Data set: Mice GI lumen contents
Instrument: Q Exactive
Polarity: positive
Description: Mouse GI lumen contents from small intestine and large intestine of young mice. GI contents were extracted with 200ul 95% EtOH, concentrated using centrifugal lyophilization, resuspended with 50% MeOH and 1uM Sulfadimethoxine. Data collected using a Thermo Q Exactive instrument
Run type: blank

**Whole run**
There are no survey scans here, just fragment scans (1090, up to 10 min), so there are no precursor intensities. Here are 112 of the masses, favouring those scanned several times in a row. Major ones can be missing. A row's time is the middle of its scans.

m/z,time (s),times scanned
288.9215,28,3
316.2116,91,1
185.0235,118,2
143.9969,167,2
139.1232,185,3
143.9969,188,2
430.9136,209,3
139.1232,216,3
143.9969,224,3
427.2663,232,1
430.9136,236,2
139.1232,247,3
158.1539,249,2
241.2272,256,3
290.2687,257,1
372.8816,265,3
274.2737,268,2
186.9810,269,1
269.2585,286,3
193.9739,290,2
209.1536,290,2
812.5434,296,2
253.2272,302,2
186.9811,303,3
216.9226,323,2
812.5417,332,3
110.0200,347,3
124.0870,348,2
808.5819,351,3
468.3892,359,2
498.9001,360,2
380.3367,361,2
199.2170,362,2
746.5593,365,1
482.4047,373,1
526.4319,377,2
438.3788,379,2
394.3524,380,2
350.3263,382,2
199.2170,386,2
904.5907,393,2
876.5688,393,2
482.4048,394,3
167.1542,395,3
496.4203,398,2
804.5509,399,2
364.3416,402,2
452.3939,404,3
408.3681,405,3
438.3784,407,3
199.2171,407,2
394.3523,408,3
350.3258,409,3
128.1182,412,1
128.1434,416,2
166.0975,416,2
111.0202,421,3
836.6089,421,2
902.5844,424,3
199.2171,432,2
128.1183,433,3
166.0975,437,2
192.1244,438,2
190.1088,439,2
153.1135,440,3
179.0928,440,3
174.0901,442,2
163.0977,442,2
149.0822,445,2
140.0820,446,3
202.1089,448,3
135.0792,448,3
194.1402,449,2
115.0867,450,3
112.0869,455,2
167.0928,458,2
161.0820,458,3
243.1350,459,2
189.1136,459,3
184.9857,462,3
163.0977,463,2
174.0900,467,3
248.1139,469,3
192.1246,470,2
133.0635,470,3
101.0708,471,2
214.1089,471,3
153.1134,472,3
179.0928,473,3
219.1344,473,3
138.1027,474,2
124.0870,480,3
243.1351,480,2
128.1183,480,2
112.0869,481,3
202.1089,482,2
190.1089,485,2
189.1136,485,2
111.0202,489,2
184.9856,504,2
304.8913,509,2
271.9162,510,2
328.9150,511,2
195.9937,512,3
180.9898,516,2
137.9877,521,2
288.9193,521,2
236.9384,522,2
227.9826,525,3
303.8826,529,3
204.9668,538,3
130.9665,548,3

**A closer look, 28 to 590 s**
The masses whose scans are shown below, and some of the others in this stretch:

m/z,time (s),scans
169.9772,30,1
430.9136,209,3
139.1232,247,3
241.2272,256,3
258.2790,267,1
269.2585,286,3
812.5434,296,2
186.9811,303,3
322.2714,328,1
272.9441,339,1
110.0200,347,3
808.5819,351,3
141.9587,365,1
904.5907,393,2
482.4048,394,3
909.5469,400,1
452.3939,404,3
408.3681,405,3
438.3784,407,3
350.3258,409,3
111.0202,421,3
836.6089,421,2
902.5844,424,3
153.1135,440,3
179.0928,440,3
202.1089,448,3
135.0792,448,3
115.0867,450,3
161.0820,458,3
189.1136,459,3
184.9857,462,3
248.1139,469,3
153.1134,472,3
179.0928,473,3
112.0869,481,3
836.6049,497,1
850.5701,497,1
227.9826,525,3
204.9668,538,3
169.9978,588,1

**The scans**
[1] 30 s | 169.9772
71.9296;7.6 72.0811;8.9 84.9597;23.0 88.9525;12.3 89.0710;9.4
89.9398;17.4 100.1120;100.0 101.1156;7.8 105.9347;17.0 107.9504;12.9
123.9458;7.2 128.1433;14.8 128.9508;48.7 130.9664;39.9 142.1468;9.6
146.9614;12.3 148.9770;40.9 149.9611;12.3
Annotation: Reads as iron adduct ion (FeC4H6N2O2+).

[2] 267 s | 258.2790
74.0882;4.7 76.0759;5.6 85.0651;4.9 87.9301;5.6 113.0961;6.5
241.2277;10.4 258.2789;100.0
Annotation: Ion formula probably C16H36NO+. This scan alone may not settle the call.

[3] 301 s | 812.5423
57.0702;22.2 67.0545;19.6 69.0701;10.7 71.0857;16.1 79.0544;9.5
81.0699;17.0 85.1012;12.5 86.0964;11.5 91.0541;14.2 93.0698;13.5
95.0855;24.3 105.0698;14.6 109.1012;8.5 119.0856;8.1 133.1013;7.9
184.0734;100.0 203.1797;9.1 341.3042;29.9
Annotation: Likely the lipid PS 38:4 (C44H78NO10P, [M+H]+).
Assigned peaks: 341.3042 C21H41O3+ | 203.1797 C15H23+ | 184.0734 C5H15NO4P+ | 133.1013 C10H13+ | 119.0856 C9H11+ | 109.1012 C8H13+ | 105.0698 C8H9+ | 95.0855 C7H11+ | 93.0698 C7H9+ | 91.0541 C7H7+ | 86.0964 C5H12N+ | 85.1012 C6H13+ | 81.0699 C6H9+ | 79.0544 C6H7+ | 71.0857 C5H11+ | 69.0701 C5H9+ | 67.0545 C5H7+ | 57.0702 C4H9+

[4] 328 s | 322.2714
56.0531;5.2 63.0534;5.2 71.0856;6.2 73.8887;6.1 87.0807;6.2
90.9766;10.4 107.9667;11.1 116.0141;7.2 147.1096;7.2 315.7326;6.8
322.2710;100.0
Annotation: The ion is C18H37NNaO2+. This ion alone may not settle the call.

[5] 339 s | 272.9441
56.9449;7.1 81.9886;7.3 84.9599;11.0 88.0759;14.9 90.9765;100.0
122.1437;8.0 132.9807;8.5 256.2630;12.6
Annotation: Likely inorganic or metal-containing ion. This scan alone may not settle the call.

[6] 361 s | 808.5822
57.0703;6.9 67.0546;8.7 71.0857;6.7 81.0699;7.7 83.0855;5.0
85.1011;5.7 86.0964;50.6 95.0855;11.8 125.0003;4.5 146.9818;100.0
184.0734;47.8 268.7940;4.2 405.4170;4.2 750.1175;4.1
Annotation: Likely formula C44H84NO8P ([M+Na]+, ion C44H84NNaO8P+). Likely class: Glycerophospholipids.
Assigned peaks: 146.9818 C2H5NaO4P+ | 95.0855 C7H11+ | 86.0964 C5H12N+ | 85.1011 C6H13+ | 83.0855 C6H11+ | 81.0699 C6H9+ | 71.0857 C5H11+ | 67.0546 C5H7+ | 57.0703 C4H9+

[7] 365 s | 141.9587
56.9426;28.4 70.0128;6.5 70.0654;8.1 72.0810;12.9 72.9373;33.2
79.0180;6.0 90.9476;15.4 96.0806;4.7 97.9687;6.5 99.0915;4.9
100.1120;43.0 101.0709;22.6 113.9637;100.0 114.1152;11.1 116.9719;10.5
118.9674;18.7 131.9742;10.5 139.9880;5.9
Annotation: Likely inorganic or metal-containing ion. This scan alone may not settle the call.

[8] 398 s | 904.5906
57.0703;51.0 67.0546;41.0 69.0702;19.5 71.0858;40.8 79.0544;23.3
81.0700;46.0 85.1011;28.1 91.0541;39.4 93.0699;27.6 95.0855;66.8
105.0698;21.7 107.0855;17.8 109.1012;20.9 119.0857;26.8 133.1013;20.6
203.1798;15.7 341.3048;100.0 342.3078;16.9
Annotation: Tentatively the lipid PI 38:4 (C47H83O13P, [M+NH4]+).
Assigned peaks: 341.3048 C21H41O3+ | 203.1798 C15H23+ | 133.1013 C10H13+ | 119.0857 C9H11+ | 109.1012 C8H13+ | 107.0855 C8H11+ | 105.0698 C8H9+ | 95.0855 C7H11+ | 93.0699 C7H9+ | 91.0541 C7H7+ | 85.1011 C6H13+ | 81.0700 C6H9+ | 79.0544 C6H7+ | 71.0858 C5H11+ | 69.0702 C5H9+ | 67.0546 C5H7+ | 57.0703 C4H9+

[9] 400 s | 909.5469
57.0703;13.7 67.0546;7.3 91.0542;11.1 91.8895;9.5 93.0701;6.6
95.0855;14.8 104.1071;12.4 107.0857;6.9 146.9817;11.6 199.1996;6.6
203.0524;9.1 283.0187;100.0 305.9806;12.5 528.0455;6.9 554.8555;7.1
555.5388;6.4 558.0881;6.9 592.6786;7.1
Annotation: Likely the lipid PI 38:4 (C47H83O13P, [M+Na]+).
Assigned peaks: 283.0187 C6H13NaO9P+ | 203.0524 C6H12NaO6+ | 146.9817 C2H5NaO4P+ | 107.0857 C8H11+ | 95.0855 C7H11+ | 93.0701 C7H9+ | 91.0542 C7H7+ | 67.0546 C5H7+ | 57.0703 C4H9+

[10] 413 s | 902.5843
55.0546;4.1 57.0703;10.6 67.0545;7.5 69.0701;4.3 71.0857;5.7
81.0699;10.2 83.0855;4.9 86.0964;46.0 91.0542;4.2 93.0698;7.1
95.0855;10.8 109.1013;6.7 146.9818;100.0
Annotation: Ion formula probably C49H86NNaO10P+. This ion alone may not settle the call.
Assigned peaks: 146.9818 C2H5NaO4P+ | 109.1013 C8H13+ | 95.0855 C7H11+ | 93.0698 C7H9+ | 91.0542 C7H7+ | 86.0964 C5H12N+ | 83.0855 C6H11+ | 81.0699 C6H9+ | 71.0857 C5H11+ | 69.0701 C5H9+ | 67.0545 C5H7+ | 57.0703 C4H9+ | 55.0546 C4H7+

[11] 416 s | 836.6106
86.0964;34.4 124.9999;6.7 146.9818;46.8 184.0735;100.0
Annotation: Tentatively the lipid PC 40:6 (C48H84NO8P, [M+H]+). What was isolated is the M+2 isotope of that ion.

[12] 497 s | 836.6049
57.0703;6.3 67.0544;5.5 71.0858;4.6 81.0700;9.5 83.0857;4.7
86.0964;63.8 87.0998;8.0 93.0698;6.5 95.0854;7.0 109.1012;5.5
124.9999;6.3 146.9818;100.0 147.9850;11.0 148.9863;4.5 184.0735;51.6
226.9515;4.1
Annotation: Ion formula probably C48H85NO8P+. What was isolated is the M+2 isotope of that ion.

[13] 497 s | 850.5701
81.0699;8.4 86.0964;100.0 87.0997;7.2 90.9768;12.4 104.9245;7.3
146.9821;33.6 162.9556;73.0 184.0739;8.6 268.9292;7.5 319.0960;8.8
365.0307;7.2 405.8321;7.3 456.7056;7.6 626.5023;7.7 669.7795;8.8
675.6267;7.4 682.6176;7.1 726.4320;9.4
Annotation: Low-mass fragments fit 86.0964 C5H12N+, 81.0699 C6H9+.

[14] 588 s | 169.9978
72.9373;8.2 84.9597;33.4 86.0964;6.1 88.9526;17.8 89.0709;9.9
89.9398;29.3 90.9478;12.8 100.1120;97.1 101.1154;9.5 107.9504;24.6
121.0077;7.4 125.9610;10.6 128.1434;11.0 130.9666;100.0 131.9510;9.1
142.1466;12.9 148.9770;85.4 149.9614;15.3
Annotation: Not annotated.

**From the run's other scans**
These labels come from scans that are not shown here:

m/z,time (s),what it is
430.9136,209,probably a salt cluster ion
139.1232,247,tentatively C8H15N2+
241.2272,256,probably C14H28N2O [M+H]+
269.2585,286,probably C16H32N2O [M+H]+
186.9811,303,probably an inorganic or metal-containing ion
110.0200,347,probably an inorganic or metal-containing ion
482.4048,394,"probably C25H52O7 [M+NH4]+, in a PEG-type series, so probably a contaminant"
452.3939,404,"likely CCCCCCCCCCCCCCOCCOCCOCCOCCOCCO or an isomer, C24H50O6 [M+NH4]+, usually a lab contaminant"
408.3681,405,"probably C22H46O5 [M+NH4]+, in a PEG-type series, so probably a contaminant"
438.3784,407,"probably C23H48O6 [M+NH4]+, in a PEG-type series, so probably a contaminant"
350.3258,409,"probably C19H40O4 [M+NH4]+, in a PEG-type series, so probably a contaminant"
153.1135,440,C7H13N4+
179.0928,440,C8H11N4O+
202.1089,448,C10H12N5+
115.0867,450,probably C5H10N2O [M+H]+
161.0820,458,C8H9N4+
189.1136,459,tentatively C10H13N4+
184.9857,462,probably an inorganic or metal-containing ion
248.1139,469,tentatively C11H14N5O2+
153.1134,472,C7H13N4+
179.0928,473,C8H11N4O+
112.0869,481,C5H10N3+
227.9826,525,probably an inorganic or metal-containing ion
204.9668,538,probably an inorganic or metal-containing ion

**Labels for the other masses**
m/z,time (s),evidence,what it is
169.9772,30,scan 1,probably an iron adduct ion
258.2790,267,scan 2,tentatively C16H36NO+
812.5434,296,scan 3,"likely PS 38:4, C44H78NO10P [M+H]+"
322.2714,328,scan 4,probably C18H37NNaO2+
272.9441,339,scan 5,probably an inorganic or metal-containing ion
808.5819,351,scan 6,probably C44H84NO8P [M+Na]+
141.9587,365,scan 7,probably an inorganic or metal-containing ion
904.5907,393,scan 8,"tentatively PI 38:4, C47H83O13P [M+NH4]+"
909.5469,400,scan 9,"likely PI 38:4, C47H83O13P [M+Na]+"
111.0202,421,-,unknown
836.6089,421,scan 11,perhaps an isotope peak of C48H85NO8P+
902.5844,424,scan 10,tentatively C49H86NNaO10P+
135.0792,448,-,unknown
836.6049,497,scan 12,perhaps an isotope peak of C48H85NO8P+
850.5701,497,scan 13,unknown
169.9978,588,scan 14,unknown